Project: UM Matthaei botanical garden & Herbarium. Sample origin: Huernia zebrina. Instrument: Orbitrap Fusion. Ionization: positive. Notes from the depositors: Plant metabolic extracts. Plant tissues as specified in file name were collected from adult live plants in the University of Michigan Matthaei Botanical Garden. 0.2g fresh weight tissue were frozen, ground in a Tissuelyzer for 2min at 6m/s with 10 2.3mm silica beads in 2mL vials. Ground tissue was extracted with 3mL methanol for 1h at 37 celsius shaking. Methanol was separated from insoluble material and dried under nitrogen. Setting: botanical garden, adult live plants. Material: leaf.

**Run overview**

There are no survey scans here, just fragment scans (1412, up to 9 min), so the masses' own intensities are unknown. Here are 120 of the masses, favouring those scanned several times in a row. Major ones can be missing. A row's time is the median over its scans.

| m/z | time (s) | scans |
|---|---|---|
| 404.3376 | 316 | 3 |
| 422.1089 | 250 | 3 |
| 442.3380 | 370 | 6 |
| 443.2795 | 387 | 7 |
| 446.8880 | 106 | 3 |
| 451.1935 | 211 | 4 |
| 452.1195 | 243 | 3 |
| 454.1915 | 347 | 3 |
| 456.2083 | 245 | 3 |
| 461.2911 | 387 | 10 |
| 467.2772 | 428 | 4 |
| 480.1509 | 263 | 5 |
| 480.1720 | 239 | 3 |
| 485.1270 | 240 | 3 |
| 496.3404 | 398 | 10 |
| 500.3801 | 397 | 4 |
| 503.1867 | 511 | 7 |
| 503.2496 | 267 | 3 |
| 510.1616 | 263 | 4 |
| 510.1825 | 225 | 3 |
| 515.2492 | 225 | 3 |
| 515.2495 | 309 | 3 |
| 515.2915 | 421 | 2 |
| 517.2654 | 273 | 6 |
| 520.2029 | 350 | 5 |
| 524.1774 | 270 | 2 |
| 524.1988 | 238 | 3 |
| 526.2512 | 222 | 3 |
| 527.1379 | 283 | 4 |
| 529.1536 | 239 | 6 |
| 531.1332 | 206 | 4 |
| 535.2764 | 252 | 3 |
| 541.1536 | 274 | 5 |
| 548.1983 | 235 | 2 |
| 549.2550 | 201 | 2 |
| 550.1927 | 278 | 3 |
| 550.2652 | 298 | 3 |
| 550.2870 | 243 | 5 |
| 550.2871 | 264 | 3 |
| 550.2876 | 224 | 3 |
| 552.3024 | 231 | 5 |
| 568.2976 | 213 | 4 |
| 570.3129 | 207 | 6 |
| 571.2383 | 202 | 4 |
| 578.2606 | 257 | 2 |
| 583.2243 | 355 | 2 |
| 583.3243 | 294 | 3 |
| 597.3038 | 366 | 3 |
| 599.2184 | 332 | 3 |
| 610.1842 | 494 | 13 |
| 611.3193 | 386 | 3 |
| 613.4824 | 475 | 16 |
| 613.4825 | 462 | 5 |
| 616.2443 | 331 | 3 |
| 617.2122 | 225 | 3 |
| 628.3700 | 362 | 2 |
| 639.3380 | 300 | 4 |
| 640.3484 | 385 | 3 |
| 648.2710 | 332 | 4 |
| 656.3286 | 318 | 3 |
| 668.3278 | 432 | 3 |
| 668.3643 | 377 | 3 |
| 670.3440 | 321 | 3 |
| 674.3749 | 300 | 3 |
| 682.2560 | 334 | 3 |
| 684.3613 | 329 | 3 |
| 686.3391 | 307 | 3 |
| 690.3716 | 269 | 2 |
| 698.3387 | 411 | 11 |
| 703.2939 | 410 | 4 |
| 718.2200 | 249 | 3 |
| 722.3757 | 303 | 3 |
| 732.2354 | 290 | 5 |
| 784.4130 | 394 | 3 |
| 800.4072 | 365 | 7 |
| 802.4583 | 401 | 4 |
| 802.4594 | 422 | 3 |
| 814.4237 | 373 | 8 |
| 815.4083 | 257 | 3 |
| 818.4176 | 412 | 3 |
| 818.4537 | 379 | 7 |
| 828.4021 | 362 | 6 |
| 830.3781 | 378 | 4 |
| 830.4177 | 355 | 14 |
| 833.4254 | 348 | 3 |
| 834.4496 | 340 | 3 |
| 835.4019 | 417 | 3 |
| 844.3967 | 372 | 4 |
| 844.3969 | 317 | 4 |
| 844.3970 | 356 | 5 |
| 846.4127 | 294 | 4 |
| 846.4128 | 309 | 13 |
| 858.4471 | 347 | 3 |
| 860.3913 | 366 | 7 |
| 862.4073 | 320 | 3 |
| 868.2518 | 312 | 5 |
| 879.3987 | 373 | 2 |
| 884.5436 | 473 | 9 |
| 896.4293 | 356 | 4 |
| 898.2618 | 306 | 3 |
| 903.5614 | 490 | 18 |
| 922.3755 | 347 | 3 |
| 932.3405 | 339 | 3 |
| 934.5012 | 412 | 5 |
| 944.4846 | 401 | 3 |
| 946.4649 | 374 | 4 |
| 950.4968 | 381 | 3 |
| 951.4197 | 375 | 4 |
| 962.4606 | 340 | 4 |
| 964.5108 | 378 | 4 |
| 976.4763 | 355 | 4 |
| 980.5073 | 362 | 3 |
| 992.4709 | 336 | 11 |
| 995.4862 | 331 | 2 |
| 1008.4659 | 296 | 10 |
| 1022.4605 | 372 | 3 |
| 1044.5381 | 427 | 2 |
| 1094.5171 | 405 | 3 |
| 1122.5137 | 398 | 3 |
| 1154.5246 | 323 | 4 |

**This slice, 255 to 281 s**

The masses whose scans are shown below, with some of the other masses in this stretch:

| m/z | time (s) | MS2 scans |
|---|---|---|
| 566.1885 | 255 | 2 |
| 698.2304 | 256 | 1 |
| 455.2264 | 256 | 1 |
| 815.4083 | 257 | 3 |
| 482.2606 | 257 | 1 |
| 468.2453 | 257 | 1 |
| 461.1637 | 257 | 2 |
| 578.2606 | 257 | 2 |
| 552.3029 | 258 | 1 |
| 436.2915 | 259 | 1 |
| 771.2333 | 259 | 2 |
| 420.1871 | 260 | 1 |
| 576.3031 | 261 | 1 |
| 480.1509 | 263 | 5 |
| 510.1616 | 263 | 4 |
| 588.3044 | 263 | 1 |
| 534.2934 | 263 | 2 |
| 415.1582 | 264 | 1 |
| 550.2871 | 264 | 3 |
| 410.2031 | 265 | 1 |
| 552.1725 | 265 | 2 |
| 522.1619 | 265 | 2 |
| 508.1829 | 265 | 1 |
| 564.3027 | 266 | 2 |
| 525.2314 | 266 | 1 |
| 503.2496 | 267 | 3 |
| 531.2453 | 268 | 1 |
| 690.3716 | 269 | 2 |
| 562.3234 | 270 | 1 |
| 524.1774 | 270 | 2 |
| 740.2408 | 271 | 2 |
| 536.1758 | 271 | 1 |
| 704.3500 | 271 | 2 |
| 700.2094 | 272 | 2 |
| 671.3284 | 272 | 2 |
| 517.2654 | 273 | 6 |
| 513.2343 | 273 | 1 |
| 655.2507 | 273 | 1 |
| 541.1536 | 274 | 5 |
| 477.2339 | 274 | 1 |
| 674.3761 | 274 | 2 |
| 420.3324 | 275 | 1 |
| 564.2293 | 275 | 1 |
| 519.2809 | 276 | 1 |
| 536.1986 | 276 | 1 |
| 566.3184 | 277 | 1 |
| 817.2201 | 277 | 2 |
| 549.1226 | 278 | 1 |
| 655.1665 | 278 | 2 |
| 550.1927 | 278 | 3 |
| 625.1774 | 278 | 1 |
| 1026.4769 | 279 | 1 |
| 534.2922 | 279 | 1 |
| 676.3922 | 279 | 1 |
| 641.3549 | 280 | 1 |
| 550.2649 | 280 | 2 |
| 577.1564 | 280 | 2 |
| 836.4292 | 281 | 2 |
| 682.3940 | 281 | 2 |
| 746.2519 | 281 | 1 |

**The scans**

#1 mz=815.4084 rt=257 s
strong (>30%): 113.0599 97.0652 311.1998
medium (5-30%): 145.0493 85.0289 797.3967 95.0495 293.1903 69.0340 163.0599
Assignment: Likely formula C40H62O17 ([M+H]+, ion C40H63O17+). Class: Steroids and steroid derivatives.
Annotated peaks: 797.3967 C40H61O16+ (loss of H2O); 311.1998 C21H27O2+; 293.1903 C21H25O+; 163.0599 C6H11O5+; 113.0599 C6H9O2+; 97.0652 C6H9O+; 95.0495 C6H7O+; 85.0289 C4H5O2+; 69.0340 C4H5O+

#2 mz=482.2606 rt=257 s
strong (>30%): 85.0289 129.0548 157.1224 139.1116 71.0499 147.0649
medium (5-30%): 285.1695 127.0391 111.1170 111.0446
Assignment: Likely formula C21H36O11 ([M+NH4]+, ion C21H40NO11+).
Annotated peaks: 285.1695 C15H25O5+; 157.1224 C9H17O2+; 147.0649 C6H11O4+; 139.1116 C9H15O+; 129.0548 C6H9O3+; 111.1170 C8H15+; 111.0446 C6H7O2+; 85.0289 C4H5O2+; 71.0499 C4H7O+

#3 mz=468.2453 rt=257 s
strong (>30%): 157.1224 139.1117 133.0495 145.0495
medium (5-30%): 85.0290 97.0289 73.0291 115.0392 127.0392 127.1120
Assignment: Likely formula C20H34O11 ([M+NH4]+, ion C20H38NO11+).
Annotated peaks: 157.1224 C9H17O2+; 139.1117 C9H15O+; 133.0495 C5H9O4+; 127.1120 C8H15O+; 115.0392 C5H7O3+; 97.0289 C5H5O2+; 85.0290 C4H5O2+; 73.0291 C3H5O2+

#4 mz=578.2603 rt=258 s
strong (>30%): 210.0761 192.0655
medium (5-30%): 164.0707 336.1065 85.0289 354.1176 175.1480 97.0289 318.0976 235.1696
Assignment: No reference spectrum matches. Tentative formulas, best first: C29H40NO11+, score 0.70. If right, neutral C29H36O11, [M+NH4]+. If C29H40NO11+: fragments: 354.1176 C16H20NO8+, 336.1065 C16H18NO7+, 318.0976 C16H16NO6+, 235.1696 C15H23O2+, 210.0761 C10H12NO4+, 192.0655 C10H10NO3+, 175.1480 C13H19+, 164.0707 C9H10NO2+, 97.0289 C5H5O2+, 85.0289 C4H5O2+.

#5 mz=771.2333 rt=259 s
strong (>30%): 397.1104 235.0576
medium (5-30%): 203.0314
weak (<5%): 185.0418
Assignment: Ion formula probably C32H44NaO20+. Class: Organooxygen compounds.
Annotated peaks: 397.1104 C16H22NaO10+; 235.0576 C10H12NaO5+; 203.0314 C9H8NaO4+

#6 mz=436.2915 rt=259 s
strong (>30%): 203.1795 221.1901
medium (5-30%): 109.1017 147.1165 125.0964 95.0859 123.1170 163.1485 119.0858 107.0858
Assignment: Likely formula C21H38O8 ([M+NH4]+, ion C21H42NO8+). Class: Prenol lipids.
Annotated peaks: 221.1901 C15H25O+; 203.1795 C15H23+; 163.1485 C12H19+; 147.1165 C11H15+; 125.0964 C8H13O+; 123.1170 C9H15+; 119.0858 C9H11+; 109.1017 C8H13+; 107.0858 C8H11+; 95.0859 C7H11+

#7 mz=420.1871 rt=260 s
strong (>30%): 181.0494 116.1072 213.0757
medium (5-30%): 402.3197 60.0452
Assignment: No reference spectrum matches. Tentative formulas, best first: C18H30NO10+, score 0.78. If C18H30NO10+: assigned product ions: 213.0757 C10H13O5+, 181.0494 C9H9O4+.

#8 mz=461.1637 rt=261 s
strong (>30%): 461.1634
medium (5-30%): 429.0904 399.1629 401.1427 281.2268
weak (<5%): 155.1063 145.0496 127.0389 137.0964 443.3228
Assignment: Ion formula probably C18H30NaO12+. A better scan would help confirm this.
Annotated peaks: 461.1634 precursor; 401.1427 C16H26NaO10+ (loss of C2H4O2); 399.1629 C17H28NaO9+ (loss of CH2O3); 155.1063 C9H15O2+; 137.0964 C9H13O+

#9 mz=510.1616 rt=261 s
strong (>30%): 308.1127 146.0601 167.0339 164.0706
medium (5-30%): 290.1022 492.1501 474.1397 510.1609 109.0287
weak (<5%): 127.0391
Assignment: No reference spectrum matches. Tentative formulas, best first: C23H28NO12+, score 0.80. If C23H28NO12+: assigned ions: 492.1501 C23H26NO11+, 474.1397 C23H24NO10+, 308.1127 C15H18NO6+, 290.1022 C15H16NO5+, 167.0339 C8H7O4+, 164.0706 C9H10NO2+, 146.0601 C9H8NO+, 109.0287 C6H5O2+. Mass differences fit H2O to 492.1501.

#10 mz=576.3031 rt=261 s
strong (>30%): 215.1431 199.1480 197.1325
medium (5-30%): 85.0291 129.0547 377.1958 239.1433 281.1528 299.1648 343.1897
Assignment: Likely formula C27H42O12 ([M+NH4]+, ion C27H46NO12+). A better scan would help confirm this.
Annotated peaks: 299.1648 C19H23O3+; 281.1528 C19H21O2+; 239.1433 C17H19O+; 215.1431 C15H19O+; 199.1480 C15H19+; 197.1325 C15H17+; 129.0547 C6H9O3+; 85.0291 C4H5O2+

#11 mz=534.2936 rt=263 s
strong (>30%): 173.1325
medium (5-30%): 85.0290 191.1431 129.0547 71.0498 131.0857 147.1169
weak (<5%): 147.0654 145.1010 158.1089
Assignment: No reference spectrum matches. Tentative formulas, best first: C25H44NO11+, score 0.18. Low-mass fragments fit 173.1325 C13H17+, 147.1169 C11H15+, 131.0857 C10H11+, 129.0547 C6H9O3+, 85.0290 C4H5O2+, 71.0498 C4H7O+.

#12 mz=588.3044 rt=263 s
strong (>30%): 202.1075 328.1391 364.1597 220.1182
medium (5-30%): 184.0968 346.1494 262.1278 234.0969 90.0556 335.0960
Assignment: The ion is C28H46NO12+.
Annotated peaks: 364.1597 C15H26NO9+; 346.1494 C15H24NO8+; 335.0960 C13H19O10+; 328.1391 C15H22NO7+; 262.1278 C11H20NO6+; 234.0969 C9H16NO6+; 220.1182 C9H18NO5+; 202.1075 C9H16NO4+; 184.0968 C9H14NO3+; 90.0556 C3H8NO2+

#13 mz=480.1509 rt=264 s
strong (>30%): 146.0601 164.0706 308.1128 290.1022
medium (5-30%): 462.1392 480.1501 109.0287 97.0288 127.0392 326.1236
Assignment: Likely formula C22H25NO11 ([M+H]+, ion C22H26NO11+).
Annotated peaks: 480.1501 precursor; 462.1392 C22H24NO10+ (loss of H2O); 326.1236 C15H20NO7+; 308.1128 C15H18NO6+; 290.1022 C15H16NO5+; 164.0706 C9H10NO2+; 146.0601 C9H8NO+; 109.0287 C6H5O2+; 97.0288 C5H5O2+

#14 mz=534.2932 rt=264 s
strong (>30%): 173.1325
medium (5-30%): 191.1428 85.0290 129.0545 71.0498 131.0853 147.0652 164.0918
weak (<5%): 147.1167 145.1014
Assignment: Ion formula probably C25H44NO11+. A better scan would help confirm this.
Annotated peaks: 191.1428 C13H19O+; 173.1325 C13H17+; 164.0918 C6H14NO4+; 147.1167 C11H15+; 147.0652 C6H11O4+; 145.1014 C11H13+; 131.0853 C10H11+; 129.0545 C6H9O3+; 85.0290 C4H5O2+; 71.0498 C4H7O+

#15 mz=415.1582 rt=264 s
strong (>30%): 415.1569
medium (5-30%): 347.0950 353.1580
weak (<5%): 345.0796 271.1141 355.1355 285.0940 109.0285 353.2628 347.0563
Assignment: Likely formula C17H28O10 ([M+Na]+, ion C17H28NaO10+).
Annotated peaks: 415.1569 precursor; 355.1355 C15H24NaO8+ (loss of C2H4O2); 353.1580 C16H26NaO7+ (loss of CH2O3); 347.0950 C12H20NaO10+ (loss of C5H8); 345.0796 C12H18NaO10+ (loss of C5H10); 285.0940 C11H18NaO7+; 271.1141 C11H20NaO6+; 109.0285 C6H5O2+
Candidates for C17H28O10 [M+Na]+, with the chance of each: C=CC(C)(C)OC1OC(COC(=O)CC(C)(O)CC(=O)O)C(O)C(O)C1O (in silico): 0.14; CC(C)=CCOC1OC(COC(=O)CC(C)(O)CC(=O)O)C(O)C(O)C1O (in silico): 0.04; other: 0.82

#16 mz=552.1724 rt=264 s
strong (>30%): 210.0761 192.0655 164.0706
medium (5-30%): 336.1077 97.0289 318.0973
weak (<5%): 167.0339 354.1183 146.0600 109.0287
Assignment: Likely formula C25H29NO13 ([M+H]+, ion C25H30NO13+). A better scan would help confirm this.
Annotated peaks: 354.1183 C16H20NO8+; 336.1077 C16H18NO7+; 318.0973 C16H16NO6+; 210.0761 C10H12NO4+; 192.0655 C10H10NO3+; 167.0339 C8H7O4+; 164.0706 C9H10NO2+; 146.0600 C9H8NO+; 109.0287 C6H5O2+; 97.0289 C5H5O2+

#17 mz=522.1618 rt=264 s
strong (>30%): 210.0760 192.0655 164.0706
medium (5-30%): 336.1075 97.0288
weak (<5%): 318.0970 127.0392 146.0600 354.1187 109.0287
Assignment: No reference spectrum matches. Tentative formulas, best first: C24H28NO12+, score 0.70. If right, neutral C24H24O12, [M+NH4]+. If C24H28NO12+: fragments: 354.1187 C16H20NO8+, 336.1075 C16H18NO7+, 318.0970 C16H16NO6+, 210.0760 C10H12NO4+, 192.0655 C10H10NO3+, 164.0706 C9H10NO2+, 97.0288 C5H5O2+.

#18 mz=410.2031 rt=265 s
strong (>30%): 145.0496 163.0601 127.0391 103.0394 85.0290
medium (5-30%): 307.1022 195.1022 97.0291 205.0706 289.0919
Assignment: Elutes with scan 15, and together they fit one molecule, C17H28O10, as [M+Na]+ there and [M+NH4]+ here. So this ion is probably C17H32NO10+.
Annotated peaks: 307.1022 C12H19O9+; 205.0706 C8H13O6+; 195.1022 C11H15O3+; 163.0601 C6H11O5+; 103.0394 C4H7O3+; 97.0291 C5H5O2+; 85.0290 C4H5O2+
Candidates for C17H28O10 [M+NH4]+, with the chance of each: C=C(C)CCOC1OC(COC(=O)CC(C)(O)CC(=O)O)C(O)C(O)C1O (in silico): 0.17; other: 0.83

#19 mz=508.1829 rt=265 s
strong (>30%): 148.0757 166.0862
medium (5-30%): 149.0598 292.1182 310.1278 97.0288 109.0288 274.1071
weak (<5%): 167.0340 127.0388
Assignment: Likely formula C24H29NO11 ([M+H]+, ion C24H30NO11+). Class: Quinolines and derivatives. A better scan would help confirm this.
Annotated peaks: 310.1278 C15H20NO6+; 292.1182 C15H18NO5+; 274.1071 C15H16NO4+; 167.0340 C8H7O4+; 166.0862 C9H12NO2+; 149.0598 C9H9O2+; 148.0757 C9H10NO+; 109.0288 C6H5O2+; 97.0288 C5H5O2+
Candidates for C24H29NO11 [M+H]+, with the chance of each: COc1c2c(nc3ccccc13)OC(C(C)(C)OC1OC(COC(=O)CC(=O)O)C(O)C(O)C1O)C2 (in silico): 0.07; COc1c2c(nc3ccccc13)OC(C)(C)C(OC1OC(COC(=O)CC(=O)O)C(O)C(O)C1O)C2 (in silico): 0.05; other: 0.88

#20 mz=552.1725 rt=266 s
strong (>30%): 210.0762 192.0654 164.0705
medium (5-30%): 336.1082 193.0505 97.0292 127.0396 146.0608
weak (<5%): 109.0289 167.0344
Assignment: Ion formula probably C25H30NO13+. A better scan would help confirm this.
Annotated peaks: 336.1082 C16H18NO7+; 210.0762 C10H12NO4+; 193.0505 C10H9O4+; 192.0654 C10H10NO3+; 167.0344 C8H7O4+; 164.0705 C9H10NO2+; 146.0608 C9H8NO+; 109.0289 C6H5O2+; 97.0292 C5H5O2+

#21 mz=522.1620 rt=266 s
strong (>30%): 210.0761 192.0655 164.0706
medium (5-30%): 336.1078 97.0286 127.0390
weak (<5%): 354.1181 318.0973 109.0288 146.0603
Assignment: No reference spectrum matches. Tentative formulas, best first: C24H28NO12+, score 0.58. If right, neutral C24H24O12, [M+NH4]+. If C24H28NO12+: peaks explained: 354.1181 C16H20NO8+, 336.1078 C16H18NO7+, 318.0973 C16H16NO6+, 210.0761 C10H12NO4+, 192.0655 C10H10NO3+, 164.0706 C9H10NO2+, 109.0288 C6H5O2+, 97.0286 C5H5O2+.

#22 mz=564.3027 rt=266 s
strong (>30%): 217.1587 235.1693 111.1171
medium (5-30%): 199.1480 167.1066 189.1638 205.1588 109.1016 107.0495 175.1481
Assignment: Likely formula C26H42O12 ([M+NH4]+, ion C26H46NO12+).
Annotated peaks: 235.1693 C15H23O2+; 217.1587 C15H21O+; 205.1588 C14H21O+; 199.1480 C15H19+; 189.1638 C14H21+; 175.1481 C13H19+; 167.1066 C10H15O2+; 111.1171 C8H15+; 109.1016 C8H13+; 107.0495 C7H7O+

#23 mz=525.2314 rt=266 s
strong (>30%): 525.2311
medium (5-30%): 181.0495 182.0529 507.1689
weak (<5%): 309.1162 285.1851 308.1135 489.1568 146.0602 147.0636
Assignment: Likely formula C24H38O11 ([M+Na]+, ion C24H38NaO11+). A better scan would help confirm this.
Annotated peaks: 525.2311 precursor; 309.1162 C10H22NaO9+; 285.1851 C19H25O2+; 181.0495 C9H9O4+

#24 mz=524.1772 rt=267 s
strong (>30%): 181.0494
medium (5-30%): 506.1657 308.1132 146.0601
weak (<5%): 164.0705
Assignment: Likely formula C24H29NO12 ([M+H]+, ion C24H30NO12+).
Annotated peaks: 506.1657 C24H28NO11+ (loss of H2O); 308.1132 C15H18NO6+; 181.0494 C9H9O4+; 164.0705 C9H10NO2+; 146.0601 C9H8NO+

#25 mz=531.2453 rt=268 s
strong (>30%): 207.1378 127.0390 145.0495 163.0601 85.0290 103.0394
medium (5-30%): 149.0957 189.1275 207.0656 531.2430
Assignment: Likely formula C25H38O12 ([M+H]+, ion C25H39O12+).
Annotated peaks: 531.2430 precursor; 207.1378 C13H19O2+; 207.0656 C11H11O4+; 189.1275 C13H17O+; 163.0601 C6H11O5+; 149.0957 C10H13O+; 103.0394 C4H7O3+; 85.0290 C4H5O2+

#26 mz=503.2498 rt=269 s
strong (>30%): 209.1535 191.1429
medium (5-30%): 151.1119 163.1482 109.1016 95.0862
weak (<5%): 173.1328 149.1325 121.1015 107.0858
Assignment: Elutes with scan 23, and together they fit one molecule, C24H38O11, as [M+Na]+ there and [M+H]+ here. That would make the ion C24H39O11+.
Annotated peaks: 209.1535 C13H21O2+; 191.1429 C13H19O+; 173.1328 C13H17+; 163.1482 C12H19+; 151.1119 C10H15O+; 149.1325 C11H17+; 121.1015 C9H13+; 109.1016 C8H13+; 95.0862 C7H11+

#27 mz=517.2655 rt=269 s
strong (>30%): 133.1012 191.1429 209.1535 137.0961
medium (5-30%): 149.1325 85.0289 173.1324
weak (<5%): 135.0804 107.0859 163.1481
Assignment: [M+H]+ of C25H40O11; a weak lead is Gusanlungionoside A, CC1=CC(=O)CC(C)(C)C1C=CC(C)OC1OC(CO)C(O)C(O)C1OC1OC(C)C(O)C(O)C1O or something close to it. Class: Fatty Acyls.
Annotated peaks: 209.1535 C13H21O2+; 191.1429 C13H19O+; 173.1324 C13H17+; 149.1325 C11H17+; 137.0961 C9H13O+; 135.0804 C9H11O+; 133.1012 C10H13+; 85.0289 C4H5O2+
Candidates for C25H40O11 [M+H]+, with the chance of each: Gusanlungionoside A, CC1=CC(=O)CC(C)(C)C1C=CC(C)OC1OC(CO)C(O)C(O)C1OC1OC(C)C(O)C(O)C1O: 0.06; Eriojaposide B, CC1=CC(=O)CC(C)(C)C1C=CC(C)OC1OC(COC2OC(C)C(O)C(O)C2O)C(O)C(O)C1O: 0.04; other: 0.90

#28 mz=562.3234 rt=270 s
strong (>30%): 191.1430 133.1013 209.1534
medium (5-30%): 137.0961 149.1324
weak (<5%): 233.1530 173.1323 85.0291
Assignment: Ion formula probably C27H48NO11+. This ion alone may not settle the call.
Annotated peaks: 209.1534 C13H21O2+; 191.1430 C13H19O+; 149.1324 C11H17+; 137.0961 C9H13O+; 133.1013 C10H13+

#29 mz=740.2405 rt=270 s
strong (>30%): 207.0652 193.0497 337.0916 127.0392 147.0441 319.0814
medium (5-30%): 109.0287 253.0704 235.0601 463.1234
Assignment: Likely formula C33H38O18 ([M+NH4]+, ion C33H42NO18+).
Annotated peaks: 463.1234 C22H23O11+; 337.0916 C16H17O8+; 319.0814 C16H15O7+; 253.0704 C12H13O6+; 235.0601 C12H11O5+; 207.0652 C11H11O4+; 193.0497 C10H9O4+; 147.0441 C9H7O2+; 109.0287 C6H5O2+

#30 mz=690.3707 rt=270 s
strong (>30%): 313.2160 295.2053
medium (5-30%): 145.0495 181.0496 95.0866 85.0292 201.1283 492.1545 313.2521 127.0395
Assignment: Likely formula C33H52O14 ([M+NH4]+, ion C33H56NO14+).
Annotated peaks: 313.2521 C22H33O+; 313.2160 C21H29O2+; 295.2053 C21H27O+; 201.1283 C14H17O+; 181.0496 C9H9O4+; 95.0866 C7H11+; 85.0292 C4H5O2+

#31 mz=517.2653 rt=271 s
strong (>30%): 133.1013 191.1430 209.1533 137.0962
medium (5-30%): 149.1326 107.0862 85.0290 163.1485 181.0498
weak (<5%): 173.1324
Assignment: [M+H]+ of C25H40O11; a weak lead is Gusanlungionoside A, CC1=CC(=O)CC(C)(C)C1C=CC(C)OC1OC(CO)C(O)C(O)C1OC1OC(C)C(O)C(O)C1O or something close to it. Class: Fatty Acyls.
Annotated peaks: 209.1533 C13H21O2+; 191.1430 C13H19O+; 181.0498 C9H9O4+; 173.1324 C13H17+; 163.1485 C12H19+; 149.1326 C11H17+; 137.0962 C9H13O+; 133.1013 C10H13+; 107.0862 C8H11+; 85.0290 C4H5O2+
Candidates for C25H40O11 [M+H]+, with the chance of each: Gusanlungionoside A, CC1=CC(=O)CC(C)(C)C1C=CC(C)OC1OC(CO)C(O)C(O)C1OC1OC(C)C(O)C(O)C1O: 0.06; Eriojaposide B, CC1=CC(=O)CC(C)(C)C1C=CC(C)OC1OC(COC2OC(C)C(O)C(O)C2O)C(O)C(O)C1O: 0.04; other: 0.90

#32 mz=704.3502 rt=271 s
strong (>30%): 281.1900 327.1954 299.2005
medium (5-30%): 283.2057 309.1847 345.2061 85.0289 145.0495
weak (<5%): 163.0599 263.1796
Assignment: Likely formula C33H50O15 ([M+NH4]+, ion C33H54NO15+). Class: Steroids and steroid derivatives.
Annotated peaks: 345.2061 C21H29O4+; 327.1954 C21H27O3+; 309.1847 C21H25O2+; 299.2005 C20H27O2+; 283.2057 C20H27O+; 281.1900 C20H25O+; 85.0289 C4H5O2+

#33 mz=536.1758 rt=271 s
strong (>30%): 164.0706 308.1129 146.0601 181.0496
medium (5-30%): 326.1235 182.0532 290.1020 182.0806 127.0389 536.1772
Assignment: Ion formula probably C25H30NO12+.
Annotated peaks: 536.1772 precursor; 326.1235 C15H20NO7+; 308.1129 C15H18NO6+; 290.1020 C15H16NO5+; 182.0806 C9H12NO3+; 181.0496 C9H9O4+; 164.0706 C9H10NO2+

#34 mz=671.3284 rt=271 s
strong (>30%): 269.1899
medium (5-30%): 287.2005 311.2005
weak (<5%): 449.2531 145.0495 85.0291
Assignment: Likely formula C33H50O14 ([M+H]+, ion C33H51O14+). Class: Prenol lipids.
Annotated peaks: 449.2531 C25H37O7+; 311.2005 C21H27O2+; 287.2005 C19H27O2+; 269.1899 C19H25O+

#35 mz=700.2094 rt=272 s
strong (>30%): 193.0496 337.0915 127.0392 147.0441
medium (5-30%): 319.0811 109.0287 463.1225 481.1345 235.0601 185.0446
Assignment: Likely formula C30H34O18 ([M+NH4]+, ion C30H38NO18+).
Annotated peaks: 481.1345 C22H25O12+; 463.1225 C22H23O11+; 337.0915 C16H17O8+; 319.0811 C16H15O7+; 235.0601 C12H11O5+; 193.0496 C10H9O4+; 185.0446 C8H9O5+; 147.0441 C9H7O2+; 109.0287 C6H5O2+

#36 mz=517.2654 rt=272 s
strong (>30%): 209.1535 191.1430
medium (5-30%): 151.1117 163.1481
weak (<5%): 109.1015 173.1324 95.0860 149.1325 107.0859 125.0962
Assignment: [M+H]+ of C25H40O11; a weak lead is Eriojaposide B, CC1=CC(=O)CC(C)(C)C1C=CC(C)OC1OC(COC2OC(C)C(O)C(O)C2O)C(O)C(O)C1O or something close to it. Class: Fatty Acyls.
Annotated peaks: 209.1535 C13H21O2+; 191.1430 C13H19O+; 173.1324 C13H17+; 163.1481 C12H19+; 151.1117 C10H15O+; 149.1325 C11H17+; 109.1015 C8H13+; 95.0860 C7H11+

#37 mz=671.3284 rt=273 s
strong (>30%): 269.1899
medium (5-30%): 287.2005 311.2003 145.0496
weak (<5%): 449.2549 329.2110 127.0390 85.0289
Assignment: Likely formula C33H50O14 ([M+H]+, ion C33H51O14+). Class: Prenol lipids.
Annotated peaks: 449.2549 C25H37O7+; 311.2003 C21H27O2+; 287.2005 C19H27O2+; 269.1899 C19H25O+

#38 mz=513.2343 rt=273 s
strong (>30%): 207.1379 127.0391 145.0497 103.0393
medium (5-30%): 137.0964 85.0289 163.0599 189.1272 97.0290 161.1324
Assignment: Appears at about the same time as scan 25, and the two masses fit one molecule, C25H38O12, as [M+H]+ there and [M+H-H2O]+ here. The ion is then C25H37O11+.
Annotated peaks: 207.1379 C13H19O2+; 189.1272 C13H17O+; 163.0599 C6H11O5+; 161.1324 C12H17+; 137.0964 C9H13O+; 103.0393 C4H7O3+; 97.0290 C5H5O2+; 85.0289 C4H5O2+

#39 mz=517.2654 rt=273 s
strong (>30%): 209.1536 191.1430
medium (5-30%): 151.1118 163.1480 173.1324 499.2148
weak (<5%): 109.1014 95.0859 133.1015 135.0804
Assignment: [M+H]+ of C25H40O11; a weak lead is Eriojaposide B, CC1=CC(=O)CC(C)(C)C1C=CC(C)OC1OC(COC2OC(C)C(O)C(O)C2O)C(O)C(O)C1O or something close to it. Class: Fatty Acyls.
Annotated peaks: 209.1536 C13H21O2+; 191.1430 C13H19O+; 173.1324 C13H17+; 163.1480 C12H19+; 151.1118 C10H15O+; 133.1015 C10H13+; 109.1014 C8H13+; 95.0859 C7H11+

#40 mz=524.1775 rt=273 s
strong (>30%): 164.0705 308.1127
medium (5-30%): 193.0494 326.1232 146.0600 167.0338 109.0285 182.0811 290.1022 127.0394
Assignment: Ion formula probably C24H30NO12+.
Annotated peaks: 326.1232 C15H20NO7+; 308.1127 C15H18NO6+; 290.1022 C15H16NO5+; 193.0494 C10H9O4+; 182.0811 C9H12NO3+; 167.0338 C8H7O4+; 164.0705 C9H10NO2+; 109.0285 C6H5O2+

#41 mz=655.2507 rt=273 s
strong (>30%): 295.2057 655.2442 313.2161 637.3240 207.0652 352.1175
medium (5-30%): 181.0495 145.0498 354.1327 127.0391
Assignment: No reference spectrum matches. No formula scored well.

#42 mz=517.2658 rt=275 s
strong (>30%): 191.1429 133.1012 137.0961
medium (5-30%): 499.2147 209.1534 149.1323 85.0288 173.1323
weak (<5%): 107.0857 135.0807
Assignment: [M+H]+ of C25H40O11; a weak lead is Gusanlungionoside A, CC1=CC(=O)CC(C)(C)C1C=CC(C)OC1OC(CO)C(O)C(O)C1OC1OC(C)C(O)C(O)C1O or something close to it. Class: Fatty Acyls.
Annotated peaks: 209.1534 C13H21O2+; 191.1429 C13H19O+; 173.1323 C13H17+; 149.1323 C11H17+; 137.0961 C9H13O+; 135.0807 C9H11O+; 133.1012 C10H13+; 107.0857 C8H11+; 85.0288 C4H5O2+
Candidates for C25H40O11 [M+H]+, with the chance of each: Gusanlungionoside A, CC1=CC(=O)CC(C)(C)C1C=CC(C)OC1OC(CO)C(O)C(O)C1OC1OC(C)C(O)C(O)C1O: 0.06; Eriojaposide B, CC1=CC(=O)CC(C)(C)C1C=CC(C)OC1OC(COC2OC(C)C(O)C(O)C2O)C(O)C(O)C1O: 0.04; other: 0.90

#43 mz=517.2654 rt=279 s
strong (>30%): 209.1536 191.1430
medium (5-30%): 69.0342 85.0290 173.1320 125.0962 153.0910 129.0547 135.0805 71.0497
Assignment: [M+H]+ of C25H40O11; a weak lead is Eriojaposide B, CC1=CC(=O)CC(C)(C)C1C=CC(C)OC1OC(COC2OC(C)C(O)C(O)C2O)C(O)C(O)C1O or something close to it. Class: Fatty Acyls.
Annotated peaks: 209.1536 C13H21O2+; 191.1430 C13H19O+; 173.1320 C13H17+; 153.0910 C9H13O2+; 135.0805 C9H11O+; 129.0547 C6H9O3+; 125.0962 C8H13O+; 85.0290 C4H5O2+; 71.0497 C4H7O+; 69.0342 C4H5O+

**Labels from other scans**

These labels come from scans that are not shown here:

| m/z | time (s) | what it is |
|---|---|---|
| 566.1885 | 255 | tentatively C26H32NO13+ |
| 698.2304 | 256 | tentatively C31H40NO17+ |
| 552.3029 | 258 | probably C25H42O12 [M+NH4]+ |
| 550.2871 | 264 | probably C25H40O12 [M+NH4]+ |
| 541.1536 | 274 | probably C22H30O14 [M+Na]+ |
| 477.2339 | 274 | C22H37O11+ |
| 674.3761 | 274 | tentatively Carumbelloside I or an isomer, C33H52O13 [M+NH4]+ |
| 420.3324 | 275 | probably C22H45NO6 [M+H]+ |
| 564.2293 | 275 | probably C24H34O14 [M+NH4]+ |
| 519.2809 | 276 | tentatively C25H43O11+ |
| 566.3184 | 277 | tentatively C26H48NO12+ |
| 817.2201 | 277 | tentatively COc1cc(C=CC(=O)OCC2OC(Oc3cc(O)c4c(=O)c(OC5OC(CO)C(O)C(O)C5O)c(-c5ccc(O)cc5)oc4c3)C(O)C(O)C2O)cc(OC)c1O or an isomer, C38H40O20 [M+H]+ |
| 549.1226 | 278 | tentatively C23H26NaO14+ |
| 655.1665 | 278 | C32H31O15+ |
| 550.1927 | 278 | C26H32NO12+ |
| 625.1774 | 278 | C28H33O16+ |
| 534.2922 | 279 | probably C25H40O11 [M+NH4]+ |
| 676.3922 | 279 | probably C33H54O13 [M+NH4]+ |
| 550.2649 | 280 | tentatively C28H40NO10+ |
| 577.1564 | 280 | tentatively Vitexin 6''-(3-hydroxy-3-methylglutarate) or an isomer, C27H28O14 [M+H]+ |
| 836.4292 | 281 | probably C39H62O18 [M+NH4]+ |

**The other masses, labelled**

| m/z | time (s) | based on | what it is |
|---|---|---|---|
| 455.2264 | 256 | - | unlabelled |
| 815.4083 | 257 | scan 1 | probably C40H62O17 [M+H]+ |
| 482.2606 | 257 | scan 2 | probably C21H36O11 [M+NH4]+ |
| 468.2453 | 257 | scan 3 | probably C20H34O11 [M+NH4]+ |
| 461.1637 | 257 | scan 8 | tentatively C18H30NaO12+ |
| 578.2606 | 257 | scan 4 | unlabelled |
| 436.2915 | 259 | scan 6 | probably C21H38O8 [M+NH4]+ |
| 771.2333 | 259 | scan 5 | tentatively C32H44NaO20+ |
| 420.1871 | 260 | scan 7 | unlabelled |
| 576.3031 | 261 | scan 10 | probably C27H42O12 [M+NH4]+ |
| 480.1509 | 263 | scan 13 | probably C22H25NO11 [M+H]+ |
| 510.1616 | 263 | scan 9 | unlabelled |
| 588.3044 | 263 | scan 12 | C28H46NO12+ |
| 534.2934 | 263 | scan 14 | tentatively C25H44NO11+ |
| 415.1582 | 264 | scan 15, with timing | probably [M+Na]+ of the molecule that gives 410.2031 (C17H28O10) |
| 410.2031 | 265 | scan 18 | probably C17H28O10 [M+NH4]+ |
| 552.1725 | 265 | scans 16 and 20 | probably C25H29NO13 [M+H]+ |
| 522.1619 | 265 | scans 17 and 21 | unlabelled |
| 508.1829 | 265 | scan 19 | probably C24H29NO11 [M+H]+ |
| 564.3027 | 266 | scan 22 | probably C26H42O12 [M+NH4]+ |
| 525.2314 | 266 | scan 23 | probably C24H38O11 [M+Na]+ |
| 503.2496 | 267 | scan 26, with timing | probably [M+H]+ of the molecule that gives 525.2314 (C24H38O11) |
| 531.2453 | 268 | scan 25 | probably C25H38O12 [M+H]+ |
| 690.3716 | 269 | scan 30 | probably C33H52O14 [M+NH4]+ |
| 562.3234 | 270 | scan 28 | tentatively C27H48NO11+ |
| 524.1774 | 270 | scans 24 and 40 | probably C24H29NO12 [M+H]+ |
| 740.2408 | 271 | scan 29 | probably C33H38O18 [M+NH4]+ |
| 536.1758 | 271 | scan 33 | tentatively C25H30NO12+ |
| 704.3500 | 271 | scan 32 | probably C33H50O15 [M+NH4]+ |
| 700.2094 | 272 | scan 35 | probably C30H34O18 [M+NH4]+ |
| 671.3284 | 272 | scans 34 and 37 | probably C33H50O14 [M+H]+ |
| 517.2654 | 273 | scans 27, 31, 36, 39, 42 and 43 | tentatively Gusanlungionoside A or an isomer, C25H40O11 [M+H]+ |
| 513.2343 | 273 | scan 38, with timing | probably [M+H-H2O]+ of the molecule that gives 531.2453 (C25H38O12) |
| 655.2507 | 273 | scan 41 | unlabelled |
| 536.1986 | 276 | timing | probably [M+NH4]+ of the molecule that gives 541.1536 (C22H30O14) |
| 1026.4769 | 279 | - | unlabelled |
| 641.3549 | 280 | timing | probably [M+H-H2O]+ of the molecule that gives 676.3922 (C33H54O13) |
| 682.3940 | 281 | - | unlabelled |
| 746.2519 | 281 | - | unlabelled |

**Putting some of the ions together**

- At 265 s, 2 masses probably come from one molecule, C17H28O10: 410.2031 [M+NH4]+ and 415.1582 [M+Na]+.
- At 266 s, 2 masses probably come from one molecule, C24H38O11: 525.2314 [M+Na]+ and 503.2496 [M+H]+.
- At 268 s, 2 masses probably come from one molecule, C25H38O12: 531.2453 [M+H]+ and 513.2343 [M+H-H2O]+.
- At 274 s, 2 masses probably come from one molecule, C22H30O14: 541.1536 [M+Na]+ and 536.1986 [M+NH4]+.
- At 279 s, 2 masses probably come from one molecule, C33H54O13: 676.3922 [M+NH4]+ and 641.3549 [M+H-H2O]+.